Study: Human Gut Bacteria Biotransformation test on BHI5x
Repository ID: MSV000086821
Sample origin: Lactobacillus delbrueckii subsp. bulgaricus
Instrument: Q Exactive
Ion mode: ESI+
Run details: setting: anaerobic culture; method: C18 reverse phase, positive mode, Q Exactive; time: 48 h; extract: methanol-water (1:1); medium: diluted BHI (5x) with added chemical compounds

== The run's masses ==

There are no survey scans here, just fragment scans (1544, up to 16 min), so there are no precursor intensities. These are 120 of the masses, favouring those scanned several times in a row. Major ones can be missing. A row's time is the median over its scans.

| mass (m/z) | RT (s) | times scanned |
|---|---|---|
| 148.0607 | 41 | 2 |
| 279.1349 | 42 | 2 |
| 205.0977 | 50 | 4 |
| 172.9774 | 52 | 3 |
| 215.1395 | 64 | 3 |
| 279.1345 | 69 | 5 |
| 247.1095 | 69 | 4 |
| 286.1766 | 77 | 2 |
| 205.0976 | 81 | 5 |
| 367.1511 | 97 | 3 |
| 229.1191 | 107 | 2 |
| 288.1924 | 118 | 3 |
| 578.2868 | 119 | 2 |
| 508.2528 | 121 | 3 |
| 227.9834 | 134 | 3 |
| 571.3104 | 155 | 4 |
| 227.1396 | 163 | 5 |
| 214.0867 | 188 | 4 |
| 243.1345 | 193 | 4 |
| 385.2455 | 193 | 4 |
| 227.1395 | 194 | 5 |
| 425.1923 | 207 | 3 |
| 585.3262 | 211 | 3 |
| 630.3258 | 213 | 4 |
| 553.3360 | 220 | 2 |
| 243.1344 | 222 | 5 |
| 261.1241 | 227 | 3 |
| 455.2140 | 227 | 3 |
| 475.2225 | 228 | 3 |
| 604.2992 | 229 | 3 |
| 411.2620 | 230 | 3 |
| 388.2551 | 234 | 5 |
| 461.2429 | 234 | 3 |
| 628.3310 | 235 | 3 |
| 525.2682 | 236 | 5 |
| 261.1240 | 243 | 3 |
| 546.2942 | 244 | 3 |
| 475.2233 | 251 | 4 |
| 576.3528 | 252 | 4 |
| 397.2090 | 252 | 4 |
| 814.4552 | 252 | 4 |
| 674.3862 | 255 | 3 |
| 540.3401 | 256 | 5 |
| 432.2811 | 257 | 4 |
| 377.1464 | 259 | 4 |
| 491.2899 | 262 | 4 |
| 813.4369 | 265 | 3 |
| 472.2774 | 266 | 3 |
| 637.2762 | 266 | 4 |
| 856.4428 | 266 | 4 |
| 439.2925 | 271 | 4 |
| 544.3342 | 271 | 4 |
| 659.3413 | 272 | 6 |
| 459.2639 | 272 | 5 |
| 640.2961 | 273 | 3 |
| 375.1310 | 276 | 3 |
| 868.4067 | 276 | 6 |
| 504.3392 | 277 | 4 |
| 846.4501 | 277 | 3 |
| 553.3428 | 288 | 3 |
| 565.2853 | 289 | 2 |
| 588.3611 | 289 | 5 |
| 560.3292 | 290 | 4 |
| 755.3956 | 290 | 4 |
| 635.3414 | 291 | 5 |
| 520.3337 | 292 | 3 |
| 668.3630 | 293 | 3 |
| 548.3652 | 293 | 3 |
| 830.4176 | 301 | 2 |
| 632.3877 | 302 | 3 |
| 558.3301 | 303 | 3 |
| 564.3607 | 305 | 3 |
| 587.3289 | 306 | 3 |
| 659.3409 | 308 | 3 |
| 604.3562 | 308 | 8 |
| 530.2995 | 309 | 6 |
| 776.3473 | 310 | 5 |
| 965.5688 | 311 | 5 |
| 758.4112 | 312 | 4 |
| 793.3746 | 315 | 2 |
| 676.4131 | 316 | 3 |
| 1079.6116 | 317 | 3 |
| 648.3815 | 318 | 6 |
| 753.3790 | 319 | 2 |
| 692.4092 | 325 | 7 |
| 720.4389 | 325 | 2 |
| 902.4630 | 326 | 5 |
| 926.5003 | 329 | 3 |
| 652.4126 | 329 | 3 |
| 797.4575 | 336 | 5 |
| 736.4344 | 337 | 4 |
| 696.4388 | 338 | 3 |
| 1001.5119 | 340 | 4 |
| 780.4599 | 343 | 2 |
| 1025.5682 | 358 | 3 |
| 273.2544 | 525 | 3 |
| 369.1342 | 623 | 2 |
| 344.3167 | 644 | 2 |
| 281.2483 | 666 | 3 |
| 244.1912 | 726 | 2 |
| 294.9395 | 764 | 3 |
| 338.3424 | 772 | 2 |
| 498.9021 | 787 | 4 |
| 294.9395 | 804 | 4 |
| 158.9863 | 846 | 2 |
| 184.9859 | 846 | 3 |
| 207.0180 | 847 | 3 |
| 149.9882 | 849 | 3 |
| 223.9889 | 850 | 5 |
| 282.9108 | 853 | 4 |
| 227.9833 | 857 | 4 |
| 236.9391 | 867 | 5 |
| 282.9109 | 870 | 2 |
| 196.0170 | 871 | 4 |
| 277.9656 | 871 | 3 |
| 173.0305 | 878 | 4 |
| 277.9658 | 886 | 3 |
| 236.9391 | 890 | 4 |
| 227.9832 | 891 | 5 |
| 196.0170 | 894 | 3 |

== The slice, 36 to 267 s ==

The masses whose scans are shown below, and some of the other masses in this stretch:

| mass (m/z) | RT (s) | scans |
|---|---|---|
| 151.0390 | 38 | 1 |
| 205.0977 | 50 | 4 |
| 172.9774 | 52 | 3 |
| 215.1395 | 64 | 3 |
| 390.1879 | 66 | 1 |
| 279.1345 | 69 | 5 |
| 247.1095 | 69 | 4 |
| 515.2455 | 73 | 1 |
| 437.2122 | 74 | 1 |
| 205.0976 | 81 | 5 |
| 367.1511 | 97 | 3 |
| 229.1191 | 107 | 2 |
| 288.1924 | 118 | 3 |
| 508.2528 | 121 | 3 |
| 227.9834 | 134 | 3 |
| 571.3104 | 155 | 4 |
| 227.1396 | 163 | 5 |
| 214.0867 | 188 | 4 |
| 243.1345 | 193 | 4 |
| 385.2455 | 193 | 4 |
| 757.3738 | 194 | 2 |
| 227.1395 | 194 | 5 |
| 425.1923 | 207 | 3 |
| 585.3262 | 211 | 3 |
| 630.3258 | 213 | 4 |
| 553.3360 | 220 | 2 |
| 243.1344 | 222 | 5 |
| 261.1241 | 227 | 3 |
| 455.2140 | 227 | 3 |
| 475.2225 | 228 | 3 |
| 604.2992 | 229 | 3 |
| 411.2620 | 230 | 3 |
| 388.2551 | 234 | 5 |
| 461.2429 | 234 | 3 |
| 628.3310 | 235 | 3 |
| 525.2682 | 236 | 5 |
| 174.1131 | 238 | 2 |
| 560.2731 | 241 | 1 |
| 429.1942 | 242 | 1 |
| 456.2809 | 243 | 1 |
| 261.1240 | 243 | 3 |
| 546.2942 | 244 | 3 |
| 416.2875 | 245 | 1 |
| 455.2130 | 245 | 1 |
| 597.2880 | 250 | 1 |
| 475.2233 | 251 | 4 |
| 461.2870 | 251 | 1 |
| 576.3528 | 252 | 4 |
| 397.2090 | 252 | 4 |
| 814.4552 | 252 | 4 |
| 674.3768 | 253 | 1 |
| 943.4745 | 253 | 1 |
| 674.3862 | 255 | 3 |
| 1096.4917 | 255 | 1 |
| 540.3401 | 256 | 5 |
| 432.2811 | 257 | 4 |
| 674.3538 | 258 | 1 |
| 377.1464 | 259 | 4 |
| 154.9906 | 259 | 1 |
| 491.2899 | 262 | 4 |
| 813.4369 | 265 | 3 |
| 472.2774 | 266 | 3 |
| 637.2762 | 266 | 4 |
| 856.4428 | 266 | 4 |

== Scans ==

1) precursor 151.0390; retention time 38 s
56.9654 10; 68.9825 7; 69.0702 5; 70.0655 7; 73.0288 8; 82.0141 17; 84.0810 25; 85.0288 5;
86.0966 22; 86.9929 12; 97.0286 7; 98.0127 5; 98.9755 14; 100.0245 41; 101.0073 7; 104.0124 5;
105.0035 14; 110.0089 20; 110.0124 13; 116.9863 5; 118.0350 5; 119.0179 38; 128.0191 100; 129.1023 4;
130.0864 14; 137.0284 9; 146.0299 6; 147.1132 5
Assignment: Small ions: 97.0286 C5H5O2+, 84.0810 C5H10N+, 73.0288 C3H5O2+. Commonly read as 84.0810 (lysine or pipecolate immonium), though other structures fit. No formula scored well. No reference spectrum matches.

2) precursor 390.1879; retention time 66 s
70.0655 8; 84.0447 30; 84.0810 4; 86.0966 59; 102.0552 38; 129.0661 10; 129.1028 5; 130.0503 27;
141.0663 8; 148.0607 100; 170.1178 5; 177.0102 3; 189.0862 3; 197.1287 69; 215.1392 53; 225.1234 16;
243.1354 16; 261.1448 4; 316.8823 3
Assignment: Tentatively Glu-Leu-Glu, CC(C)CC(NC(=O)C(N)CCC(=O)O)C(=O)NC(CCC(=O)O)C(=O)O or a related isomer (C16H27N3O8, [M+H]+).
Assigned peaks: 70.0655 C4H8N+ | 84.0447 C4H6NO+ | 84.0810 C5H10N+ | 86.0966 C5H12N+ | 102.0552 C4H8NO2+ | 129.0661 C5H9N2O2+ | 129.1028 C6H13N2O+ | 130.0503 C5H8NO3+ | 141.0663 C6H9N2O2+ | 148.0607 C5H10NO4+ | 170.1178 C9H16NO2+ | 197.1287 C10H17N2O2+ (loss of C6H11NO6) | 215.1392 C10H19N2O3+ (loss of C6H9NO5) | 225.1234 C11H17N2O3+ (loss of C5H11NO5) | 243.1354 C11H19N2O4+ (loss of C5H9NO4)

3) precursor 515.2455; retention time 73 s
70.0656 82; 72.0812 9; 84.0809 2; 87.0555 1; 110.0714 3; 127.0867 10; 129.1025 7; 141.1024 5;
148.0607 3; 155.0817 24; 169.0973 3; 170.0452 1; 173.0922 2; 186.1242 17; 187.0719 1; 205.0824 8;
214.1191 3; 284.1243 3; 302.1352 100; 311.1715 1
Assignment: Tentative composition C21H35N6O9+. This scan alone may not settle the call.
Structure candidates for C21H34N6O9 [M+H]+, most likely first: CC(C)C(NC(=O)C(N)CC(N)=O)C(=O)N1CCCC1C(=O)NCC(=O)NC(CCC(=O)O)C(=O)O (in silico) (0.13) | none of these (0.87)
Assigned peaks: 70.0656 C4H8N+ | 72.0812 C4H10N+ | 127.0867 C6H11N2O+ | 129.1025 C6H13N2O+ | 141.1024 C7H13N2O+ | 155.0817 C7H11N2O2+ | 186.1242 C8H16N3O2+ | 205.0824 C7H13N2O5+ | 302.1352 C12H20N3O6+

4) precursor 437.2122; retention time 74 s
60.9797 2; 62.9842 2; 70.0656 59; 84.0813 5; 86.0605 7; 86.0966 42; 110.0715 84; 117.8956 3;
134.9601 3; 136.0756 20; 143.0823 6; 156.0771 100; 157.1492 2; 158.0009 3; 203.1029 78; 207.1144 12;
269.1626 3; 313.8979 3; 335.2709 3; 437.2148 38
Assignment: Small ions: 156.0771 C6H10N3O2+, 143.0823 C6H11N2O2+, 136.0756 C8H10NO+, 110.0715 C5H8N3+, 86.0966 C5H12N+, 86.0605 C4H8NO+, 70.0656 C4H8N+. Commonly read as 136.0756 (tyrosine immonium), 110.0715 (histidine immonium), 86.0966 (leucine or isoleucine immonium), though other structures fit. No formula scored well. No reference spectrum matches.

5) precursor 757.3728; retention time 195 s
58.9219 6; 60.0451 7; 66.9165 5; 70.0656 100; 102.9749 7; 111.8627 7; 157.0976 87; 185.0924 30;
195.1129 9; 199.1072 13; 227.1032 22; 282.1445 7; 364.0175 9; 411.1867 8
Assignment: C32H53N8O13+; most likely C32H52N8O13 as [M+H]+. No structure assigned.
Assigned peaks: 60.0451 C2H6NO+ | 70.0656 C4H8N+ | 157.0976 C7H13N2O2+ | 185.0924 C8H13N2O3+ | 195.1129 C10H15N2O2+ | 199.1072 C9H15N2O3+ | 227.1032 C10H15N2O4+ | 282.1445 C13H20N3O4+

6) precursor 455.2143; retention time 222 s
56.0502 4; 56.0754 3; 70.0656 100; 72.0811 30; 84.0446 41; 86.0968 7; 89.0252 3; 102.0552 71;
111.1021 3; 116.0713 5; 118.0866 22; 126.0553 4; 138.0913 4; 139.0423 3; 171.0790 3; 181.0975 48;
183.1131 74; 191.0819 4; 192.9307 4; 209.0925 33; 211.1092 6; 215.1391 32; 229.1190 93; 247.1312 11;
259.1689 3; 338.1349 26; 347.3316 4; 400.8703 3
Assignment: C20H31N4O8+; most likely C20H30N4O8 as [M+H]+. No structure assigned. Class: Polypeptides.
Structure candidates for C20H32N4O9 [M+H-H2O]+, most likely first: CC(C)C(NC(=O)C(CCC(=O)O)NC(=O)C1CCCN1C(=O)C(N)CCC(=O)O)C(=O)O (in silico) (0.10) | none of these (0.90)
Assigned peaks: 56.0502 C3H6N+ | 70.0656 C4H8N+ | 72.0811 C4H10N+ | 84.0446 C4H6NO+ | 86.0968 C5H12N+ | 102.0552 C4H8NO2+ | 116.0713 C5H10NO2+ | 118.0866 C5H12NO2+ | 126.0553 C6H8NO2+ | 181.0975 C9H13N2O2+ | 183.1131 C9H15N2O2+ | 209.0925 C10H13N2O3+ | 215.1391 C10H19N2O3+ | 229.1190 C10H17N2O4+ | 247.1312 C13H17N3O2+• | 338.1349 C15H20N3O6+ (loss of C5H11NO2)

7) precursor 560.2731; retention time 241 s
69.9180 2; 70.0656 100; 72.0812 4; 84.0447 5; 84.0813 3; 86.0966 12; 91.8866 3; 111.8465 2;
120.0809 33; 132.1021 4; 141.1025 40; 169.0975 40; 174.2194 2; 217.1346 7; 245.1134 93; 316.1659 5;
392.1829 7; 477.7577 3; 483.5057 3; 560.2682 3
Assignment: Likely CC(N)C(=O)N1CCCC1C(=O)NC(Cc1ccccc1)C(=O)N1CCCC1C(=O)NC(CCC(=O)O)C(=O)O or a close isomer (C27H37N5O8, [M+H]+).
Assigned peaks: 70.0656 C4H8N+ | 72.0812 C4H10N+ | 84.0447 C4H6NO+ | 86.0966 C5H12N+ | 120.0809 C8H10N+ | 141.1025 C7H13N2O+ | 169.0975 C8H13N2O2+ | 217.1346 C13H17N2O+ | 245.1134 C10H17N2O5+ | 316.1659 C17H22N3O3+ | 392.1829 C19H26N3O6+ (loss of C8H12N2O2) | 560.2682 C27H38N5O8+ precursor

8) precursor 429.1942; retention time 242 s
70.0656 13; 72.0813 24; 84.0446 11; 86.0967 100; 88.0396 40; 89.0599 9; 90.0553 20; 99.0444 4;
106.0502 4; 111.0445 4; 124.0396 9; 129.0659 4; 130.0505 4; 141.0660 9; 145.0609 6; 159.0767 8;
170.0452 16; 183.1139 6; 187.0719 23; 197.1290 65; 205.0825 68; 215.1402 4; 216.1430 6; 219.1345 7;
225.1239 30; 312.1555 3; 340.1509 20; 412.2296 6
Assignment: Small ions: 170.0452 C7H8NO4+, 159.0767 C6H11N2O3+, 145.0609 C5H9N2O3+, 141.0660 C6H9N2O2+, 124.0396 C6H6NO2+, 90.0553 C3H8NO2+, 89.0599 C4H9O2+, 88.0396 C3H6NO2+, 86.0967 C5H12N+, 84.0446 C4H6NO+, 72.0813 C4H10N+, 70.0656 C4H8N+. Commonly read as 86.0967 (leucine or isoleucine immonium), though other structures fit. No formula scored well. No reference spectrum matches.

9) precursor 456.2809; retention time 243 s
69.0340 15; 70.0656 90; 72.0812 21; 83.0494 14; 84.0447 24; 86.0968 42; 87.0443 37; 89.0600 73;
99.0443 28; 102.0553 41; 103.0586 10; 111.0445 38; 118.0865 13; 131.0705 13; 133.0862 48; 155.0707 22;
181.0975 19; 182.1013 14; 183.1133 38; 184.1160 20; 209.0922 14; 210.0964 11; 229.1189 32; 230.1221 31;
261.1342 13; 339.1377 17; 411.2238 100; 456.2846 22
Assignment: Tentative composition C21H38N5O6+. This scan alone may not settle the call.
Assigned peaks: 69.0340 C4H5O+ | 70.0656 C4H8N+ | 72.0812 C4H10N+ | 83.0494 C5H7O+ | 84.0447 C4H6NO+ | 86.0968 C5H12N+ | 87.0443 C4H7O2+ | 99.0443 C5H7O2+ | 102.0553 C4H8NO2+ | 111.0445 C6H7O2+ | 118.0865 C5H12NO2+ | 131.0705 C6H11O3+ | 155.0707 C8H11O3+ | 181.0975 C9H13N2O2+ | 183.1133 C9H15N2O2+ | 209.0922 C10H13N2O3+ | 229.1189 C10H17N2O4+ | 261.1342 C12H21O6+ (loss of C9H17N5) | 411.2238 C19H31N4O6+ (loss of C2H7N) | 456.2846 C21H38N5O6+ precursor

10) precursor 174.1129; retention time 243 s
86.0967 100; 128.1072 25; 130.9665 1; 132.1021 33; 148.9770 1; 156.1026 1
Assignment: Tentatively N-acetyl-l-leucine, CC(=O)NC(CC(C)C)C(=O)O or a related isomer (C8H15NO3, [M+H]+). Class: Carboxylic acids and derivatives.
Assigned peaks: 86.0967 C5H12N+ (loss of C3H4O3) | 128.1072 C7H14NO+ (loss of CH2O2) | 132.1021 C6H14NO2+ (loss of C2H2O)

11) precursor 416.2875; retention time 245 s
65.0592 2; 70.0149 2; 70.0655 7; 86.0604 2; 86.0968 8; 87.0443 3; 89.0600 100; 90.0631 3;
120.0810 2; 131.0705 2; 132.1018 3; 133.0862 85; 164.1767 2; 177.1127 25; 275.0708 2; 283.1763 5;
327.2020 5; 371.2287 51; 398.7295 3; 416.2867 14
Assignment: C18H42NO9+; most likely C18H38O9 as [M+NH4]+. No structure assigned.
Structure candidates for C18H38O9 [M+NH4]+, most likely first: 3,6,9,12,15,18,21,24-octaoxahexacosan-1-ol, CCOCCOCCOCCOCCOCCOCCOCCOCCO (0.41) | none of these (0.59)
Assigned peaks: 89.0600 C4H9O2+ | 133.0862 C6H13O3+ | 177.1127 C8H17O4+ | 283.1763 C12H27O7+ (loss of C6H15NO2) | 327.2020 C14H31O8+ (loss of C4H11NO) | 371.2287 C16H35O9+ (loss of C2H7N) | 416.2867 C18H42NO9+ precursor

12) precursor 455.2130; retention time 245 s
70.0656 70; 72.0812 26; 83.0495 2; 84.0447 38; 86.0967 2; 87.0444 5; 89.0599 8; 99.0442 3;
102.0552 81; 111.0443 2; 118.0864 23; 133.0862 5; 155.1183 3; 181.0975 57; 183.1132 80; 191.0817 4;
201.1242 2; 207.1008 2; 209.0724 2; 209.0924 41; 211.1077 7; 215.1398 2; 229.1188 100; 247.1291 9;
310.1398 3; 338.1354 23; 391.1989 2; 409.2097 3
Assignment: C20H31N4O8+; most likely C20H30N4O8 as [M+H]+. No structure assigned.
Structure candidates for C20H32N4O9 [M+H-H2O]+, most likely first: CC(C)C(NC(=O)C(CCC(=O)O)NC(=O)C1CCCN1C(=O)C(N)CCC(=O)O)C(=O)O (in silico) (0.10) | none of these (0.90)
Assigned peaks: 70.0656 C4H8N+ | 72.0812 C4H10N+ | 84.0447 C4H6NO+ | 87.0444 C4H7O2+ | 89.0599 C4H9O2+ | 102.0552 C4H8NO2+ | 118.0864 C5H12NO2+ | 133.0862 C6H13O3+ | 181.0975 C9H13N2O2+ | 183.1132 C9H15N2O2+ | 209.0924 C10H13N2O3+ | 211.1077 C10H15N2O3+ | 229.1188 C10H17N2O4+ | 247.1291 C10H19N2O5+ | 338.1354 C15H20N3O6+ (loss of C5H11NO2)

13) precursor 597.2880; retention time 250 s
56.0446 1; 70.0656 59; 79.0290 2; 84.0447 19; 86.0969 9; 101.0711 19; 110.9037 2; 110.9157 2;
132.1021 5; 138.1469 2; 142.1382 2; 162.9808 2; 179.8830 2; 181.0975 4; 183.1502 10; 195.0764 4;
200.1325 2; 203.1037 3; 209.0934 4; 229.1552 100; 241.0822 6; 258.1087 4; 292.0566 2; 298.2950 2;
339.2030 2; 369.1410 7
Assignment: C26H41N6O10+; most likely C26H40N6O10 as [M+H]+. No structure assigned.
Assigned peaks: 70.0656 C4H8N+ | 84.0447 C4H6NO+ | 86.0969 C5H12N+ | 101.0711 C4H9N2O+ | 132.1021 C6H14NO2+ | 181.0975 C9H13N2O2+ | 183.1502 C10H19N2O+ | 229.1552 C11H21N2O3+ | 241.0822 C10H13N2O5+ | 369.1410 C15H21N4O7+

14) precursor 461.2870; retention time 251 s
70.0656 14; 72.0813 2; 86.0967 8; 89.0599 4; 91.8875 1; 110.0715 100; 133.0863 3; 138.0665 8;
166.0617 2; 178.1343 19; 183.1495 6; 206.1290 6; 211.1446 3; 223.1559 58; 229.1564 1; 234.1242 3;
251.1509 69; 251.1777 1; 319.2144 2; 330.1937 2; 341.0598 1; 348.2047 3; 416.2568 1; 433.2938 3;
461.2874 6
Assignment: Small ions: 138.0665 C6H8N3O+, 110.0715 C5H8N3+, 86.0967 C5H12N+, 70.0656 C4H8N+. Commonly read as 110.0715 (histidine immonium), though other structures fit. No formula scored well. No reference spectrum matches.

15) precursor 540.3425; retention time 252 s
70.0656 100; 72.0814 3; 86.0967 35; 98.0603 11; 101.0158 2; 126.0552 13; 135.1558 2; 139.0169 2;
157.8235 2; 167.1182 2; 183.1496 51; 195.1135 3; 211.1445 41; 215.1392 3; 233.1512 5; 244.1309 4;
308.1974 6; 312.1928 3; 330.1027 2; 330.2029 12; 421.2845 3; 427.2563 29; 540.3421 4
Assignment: Tentatively CCC(C)C(N)C(=O)N1CCCC1C(=O)N1CCCC1C(=O)NC(CC(C)C)C(=O)NC(C(=O)O)C(C)O or a related isomer (C26H45N5O7, [M+H]+).
Structure candidates for C26H45N5O7 [M+H]+, most likely first: CCC(C)C(N)C(=O)N1CCCC1C(=O)N1CCCC1C(=O)NC(CC(C)C)C(=O)NC(C(=O)O)C(C)O (0.28) | CCC(C)C(N)C(=O)N1CCCC1C(=O)N1CCCC1C(=O)NC(C(=O)NC(C(=O)O)C(C)O)C(C)CC (in silico) (0.03) | CC(C)CC(N)C(=O)N1CCCC1C(=O)N1CCCC1C(=O)NC(CC(C)C)C(=O)NC(C(=O)O)C(C)O (in silico) (0.03) | none of these (0.66)
Assigned peaks: 70.0656 C4H8N+ | 86.0967 C5H12N+ | 98.0603 C5H8NO+ | 126.0552 C6H8NO2+ | 183.1496 C10H19N2O+ | 211.1445 C11H19N2O2+ | 308.1974 C16H26N3O3+ | 330.2029 C15H28N3O5+ | 427.2563 C20H35N4O6+ (loss of C6H11NO) | 540.3421 C26H46N5O7+ precursor

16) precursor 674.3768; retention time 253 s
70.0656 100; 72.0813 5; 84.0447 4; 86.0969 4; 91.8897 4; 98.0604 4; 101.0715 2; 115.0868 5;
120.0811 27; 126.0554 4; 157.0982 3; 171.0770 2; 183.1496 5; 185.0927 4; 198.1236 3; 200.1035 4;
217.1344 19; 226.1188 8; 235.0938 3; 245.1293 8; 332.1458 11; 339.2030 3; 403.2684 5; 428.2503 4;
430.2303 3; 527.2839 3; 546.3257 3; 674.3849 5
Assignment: Small ions: 120.0811 C8H10N+, 70.0656 C4H8N+. Commonly read as 120.0811 (phenylalanine immonium), 70.0656 (proline immonium), though other structures fit. No formula scored well. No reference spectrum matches.

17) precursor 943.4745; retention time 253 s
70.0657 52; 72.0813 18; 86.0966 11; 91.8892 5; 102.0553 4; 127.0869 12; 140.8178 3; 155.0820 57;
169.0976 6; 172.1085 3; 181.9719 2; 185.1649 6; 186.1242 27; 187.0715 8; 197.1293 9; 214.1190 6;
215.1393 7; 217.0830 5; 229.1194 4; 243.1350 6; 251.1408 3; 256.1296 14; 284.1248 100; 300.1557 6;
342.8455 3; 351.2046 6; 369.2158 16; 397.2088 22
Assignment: Tentative composition C40H67N10O16+.
Assigned peaks: 70.0657 C4H8N+ | 72.0813 C4H10N+ | 86.0966 C5H12N+ | 102.0553 C4H8NO2+ | 127.0869 C6H11N2O+ | 155.0820 C7H11N2O2+ | 169.0976 C8H13N2O2+ | 185.1649 C10H21N2O+ | 186.1242 C8H16N3O2+ | 187.0715 C7H11N2O4+ | 197.1293 C10H17N2O2+ | 214.1190 C9H16N3O3+ | 215.1393 C10H19N2O3+ | 256.1296 C11H18N3O4+ | 284.1248 C12H18N3O5+ | 300.1557 C13H22N3O5+ | 369.2158 C18H25N8O+

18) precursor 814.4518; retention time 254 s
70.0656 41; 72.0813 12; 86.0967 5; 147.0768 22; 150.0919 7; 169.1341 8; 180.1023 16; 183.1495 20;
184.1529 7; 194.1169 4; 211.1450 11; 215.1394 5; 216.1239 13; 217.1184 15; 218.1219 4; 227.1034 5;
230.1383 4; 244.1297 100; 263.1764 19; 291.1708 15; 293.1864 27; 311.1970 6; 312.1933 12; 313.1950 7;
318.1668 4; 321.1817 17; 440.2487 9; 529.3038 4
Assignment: Small ions: 169.1341 C9H17N2O+, 150.0919 C9H12NO+, 147.0768 C5H11N2O3+, 72.0813 C4H10N+, 70.0656 C4H8N+. Commonly read as 70.0656 (proline immonium), though other structures fit. No formula scored well. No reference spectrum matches.

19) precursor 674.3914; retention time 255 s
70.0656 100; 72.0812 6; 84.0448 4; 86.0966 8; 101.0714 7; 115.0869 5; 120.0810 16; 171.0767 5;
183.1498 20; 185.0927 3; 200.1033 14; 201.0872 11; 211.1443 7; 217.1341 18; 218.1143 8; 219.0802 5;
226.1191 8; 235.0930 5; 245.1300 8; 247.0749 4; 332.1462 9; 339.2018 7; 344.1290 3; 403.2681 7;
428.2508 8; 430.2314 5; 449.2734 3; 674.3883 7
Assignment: Tentative composition C33H52N7O8+. This scan alone may not settle the call.
Assigned peaks: 70.0656 C4H8N+ | 72.0812 C4H10N+ | 86.0966 C5H12N+ | 101.0714 C4H9N2O+ | 115.0869 C5H11N2O+ | 120.0810 C8H10N+ | 171.0767 C7H11N2O3+ | 183.1498 C10H19N2O+ | 200.1033 C8H14N3O3+ | 201.0872 C8H13N2O4+ | 211.1443 C11H19N2O2+ | 217.1341 C13H17N2O+ | 218.1143 C8H16N3O4+ | 219.0802 C16H11O+ | 226.1191 C10H16N3O3+ | 235.0930 C8H15N2O6+ | 247.0749 C17H11O2+ | 339.2018 C15H31O8+ | 403.2681 C17H35N6O5+ | 428.2508 C19H34N5O6+ | 430.2314 C18H32N5O7+ | 674.3883 C33H52N7O8+ precursor

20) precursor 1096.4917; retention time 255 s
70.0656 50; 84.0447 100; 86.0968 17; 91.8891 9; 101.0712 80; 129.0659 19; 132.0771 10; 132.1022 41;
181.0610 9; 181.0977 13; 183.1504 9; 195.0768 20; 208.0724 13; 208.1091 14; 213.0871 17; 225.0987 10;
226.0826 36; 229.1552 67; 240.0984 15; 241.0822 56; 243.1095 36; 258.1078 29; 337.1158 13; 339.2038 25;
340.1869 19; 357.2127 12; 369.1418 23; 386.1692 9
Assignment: Small ions: 132.1022 C6H14NO2+, 129.0659 C5H9N2O2+, 101.0712 C4H9N2O+, 86.0968 C5H12N+, 84.0447 C4H6NO+, 70.0656 C4H8N+. Commonly read as 86.0968 (leucine or isoleucine immonium), 84.0447 (glutamate or glutamine fragment), 70.0656 (proline immonium), though other structures fit. No formula scored well. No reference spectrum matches.

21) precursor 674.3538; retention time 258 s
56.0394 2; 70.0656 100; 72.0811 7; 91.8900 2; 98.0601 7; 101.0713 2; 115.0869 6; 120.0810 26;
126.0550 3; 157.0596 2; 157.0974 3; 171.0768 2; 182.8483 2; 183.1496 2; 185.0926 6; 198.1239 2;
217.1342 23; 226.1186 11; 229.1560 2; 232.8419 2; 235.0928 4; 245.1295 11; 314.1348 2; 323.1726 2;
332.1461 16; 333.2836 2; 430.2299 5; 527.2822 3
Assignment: Tentatively CC(C)C(NC(=O)C(CO)NC(=O)C(CCC(N)=O)NC(=O)C1CCCN1C(=O)C1CCCN1C(=O)C(N)Cc1ccccc1)C(=O)O or a related isomer (C32H47N7O9, [M+H]+).
Assigned peaks: 70.0656 C4H8N+ | 72.0811 C4H10N+ | 98.0601 C5H8NO+ | 115.0869 C5H11N2O+ | 120.0810 C8H10N+ | 185.0926 C8H13N2O3+ | 217.1342 C13H17N2O+ | 226.1186 C10H16N3O3+ | 235.0928 C8H15N2O6+ | 245.1295 C14H17N2O2+ | 430.2299 C18H32N5O7+

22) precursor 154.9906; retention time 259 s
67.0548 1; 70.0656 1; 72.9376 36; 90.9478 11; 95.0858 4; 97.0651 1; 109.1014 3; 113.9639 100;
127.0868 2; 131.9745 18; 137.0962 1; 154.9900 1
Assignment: Likely inorganic or metal-containing ion.

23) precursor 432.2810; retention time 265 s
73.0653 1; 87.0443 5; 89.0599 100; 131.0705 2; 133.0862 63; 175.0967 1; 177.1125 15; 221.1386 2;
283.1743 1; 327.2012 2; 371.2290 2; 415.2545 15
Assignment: [M+NH4]+ of C18H38O10, probably Nonaethylene glycol, OCCOCCOCCOCCOCCOCCOCCOCCOCCO.
Structure candidates for C18H38O10 [M+NH4]+, most likely first: Nonaethylene glycol, OCCOCCOCCOCCOCCOCCOCCOCCOCCO (0.88) | none of these (0.12)
Assigned peaks: 87.0443 C4H7O2+ | 89.0599 C4H9O2+ (*CCOCCO) | 133.0862 C6H13O3+ (*CCOCCOCCO) | 177.1125 C8H17O4+ (*CCOCCOCCOCCO) | 415.2545 C18H39O10+ (loss of NH3)

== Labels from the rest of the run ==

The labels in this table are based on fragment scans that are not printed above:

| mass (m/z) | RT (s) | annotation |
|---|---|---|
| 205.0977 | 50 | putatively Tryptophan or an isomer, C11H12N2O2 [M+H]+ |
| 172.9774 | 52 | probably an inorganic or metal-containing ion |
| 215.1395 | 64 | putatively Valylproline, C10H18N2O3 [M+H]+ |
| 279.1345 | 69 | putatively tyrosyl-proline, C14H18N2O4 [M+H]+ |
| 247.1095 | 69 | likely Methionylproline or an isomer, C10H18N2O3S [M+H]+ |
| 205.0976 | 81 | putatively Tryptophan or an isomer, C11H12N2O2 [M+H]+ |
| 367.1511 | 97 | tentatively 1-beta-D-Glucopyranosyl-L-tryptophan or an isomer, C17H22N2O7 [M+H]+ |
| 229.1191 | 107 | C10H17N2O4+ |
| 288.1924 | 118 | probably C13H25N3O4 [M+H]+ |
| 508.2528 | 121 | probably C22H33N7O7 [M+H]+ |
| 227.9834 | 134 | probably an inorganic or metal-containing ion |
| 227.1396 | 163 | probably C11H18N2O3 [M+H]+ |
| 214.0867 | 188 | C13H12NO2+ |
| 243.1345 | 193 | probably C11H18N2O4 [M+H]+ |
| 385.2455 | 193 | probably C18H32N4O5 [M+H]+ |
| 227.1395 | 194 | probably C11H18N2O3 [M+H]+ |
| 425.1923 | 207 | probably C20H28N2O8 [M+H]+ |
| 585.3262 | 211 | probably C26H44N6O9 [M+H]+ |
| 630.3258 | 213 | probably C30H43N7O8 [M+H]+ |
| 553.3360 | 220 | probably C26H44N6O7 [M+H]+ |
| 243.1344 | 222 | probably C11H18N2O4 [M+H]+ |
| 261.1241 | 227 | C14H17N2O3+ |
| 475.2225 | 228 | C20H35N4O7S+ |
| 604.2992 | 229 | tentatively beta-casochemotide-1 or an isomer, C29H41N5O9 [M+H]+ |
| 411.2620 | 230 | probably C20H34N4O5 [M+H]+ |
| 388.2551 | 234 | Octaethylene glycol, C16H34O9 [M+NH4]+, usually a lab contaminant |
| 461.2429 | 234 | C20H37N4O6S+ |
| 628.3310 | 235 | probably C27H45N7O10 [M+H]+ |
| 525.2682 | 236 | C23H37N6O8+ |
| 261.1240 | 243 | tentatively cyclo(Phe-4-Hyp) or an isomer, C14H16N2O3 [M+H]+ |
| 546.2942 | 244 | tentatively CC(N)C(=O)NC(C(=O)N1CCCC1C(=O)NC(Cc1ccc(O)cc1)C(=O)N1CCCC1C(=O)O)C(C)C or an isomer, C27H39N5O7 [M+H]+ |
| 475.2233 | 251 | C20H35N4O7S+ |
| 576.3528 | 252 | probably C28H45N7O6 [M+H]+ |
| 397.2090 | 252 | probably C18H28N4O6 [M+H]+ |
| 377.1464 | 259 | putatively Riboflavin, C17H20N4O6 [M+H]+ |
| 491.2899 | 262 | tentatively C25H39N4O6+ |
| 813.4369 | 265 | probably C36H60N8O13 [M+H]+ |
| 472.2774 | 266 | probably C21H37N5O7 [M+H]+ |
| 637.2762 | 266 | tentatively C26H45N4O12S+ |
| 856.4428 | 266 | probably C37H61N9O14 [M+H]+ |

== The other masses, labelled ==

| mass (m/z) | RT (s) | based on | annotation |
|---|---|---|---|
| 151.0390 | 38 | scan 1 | no label |
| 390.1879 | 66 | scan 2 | tentatively Glu-Leu-Glu or an isomer, C16H27N3O8 [M+H]+ |
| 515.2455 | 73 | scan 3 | tentatively C21H35N6O9+ |
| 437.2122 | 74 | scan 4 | no label |
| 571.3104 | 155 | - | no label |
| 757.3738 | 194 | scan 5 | probably C32H52N8O13 [M+H]+ |
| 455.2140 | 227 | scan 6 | probably C20H30N4O8 [M+H]+ |
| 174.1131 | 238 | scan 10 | tentatively N-acetyl-l-leucine or an isomer, C8H15NO3 [M+H]+ |
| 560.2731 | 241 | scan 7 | likely CC(N)C(=O)N1CCCC1C(=O)NC(Cc1ccccc1)C(=O)N1CCCC1C(=O)NC(CCC(=O)O)C(=O)O or an isomer, C27H37N5O8 [M+H]+ |
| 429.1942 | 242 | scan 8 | no label |
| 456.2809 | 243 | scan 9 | tentatively C21H38N5O6+ |
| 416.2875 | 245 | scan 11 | probably C18H38O9 [M+NH4]+, in a PEG-type series, so probably a contaminant |
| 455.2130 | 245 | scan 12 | probably C20H30N4O8 [M+H]+ |
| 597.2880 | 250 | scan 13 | probably C26H40N6O10 [M+H]+ |
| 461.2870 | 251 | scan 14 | no label |
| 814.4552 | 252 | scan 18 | no label |
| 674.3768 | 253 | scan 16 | no label |
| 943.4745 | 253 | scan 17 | tentatively C40H67N10O16+ |
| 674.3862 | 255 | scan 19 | tentatively C33H52N7O8+ |
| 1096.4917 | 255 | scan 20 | no label |
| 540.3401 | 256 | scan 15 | tentatively CCC(C)C(N)C(=O)N1CCCC1C(=O)N1CCCC1C(=O)NC(CC(C)C)C(=O)NC(C(=O)O)C(C)O or an isomer, C26H45N5O7 [M+H]+ |
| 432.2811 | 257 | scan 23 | likely Nonaethylene glycol, C18H38O10 [M+NH4]+, usually a lab contaminant |
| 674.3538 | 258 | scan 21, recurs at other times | tentatively CC(C)C(NC(=O)C(CO)NC(=O)C(CCC(N)=O)NC(=O)C1CCCN1C(=O)C1CCCN1C(=O)C(N)Cc1ccccc1)C(=O)O or an isomer, C32H47N7O9 [M+H]+ (perhaps background, or a peak's tail) |
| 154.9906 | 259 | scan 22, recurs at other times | probably an inorganic or metal-containing ion (perhaps background, or a peak's tail) |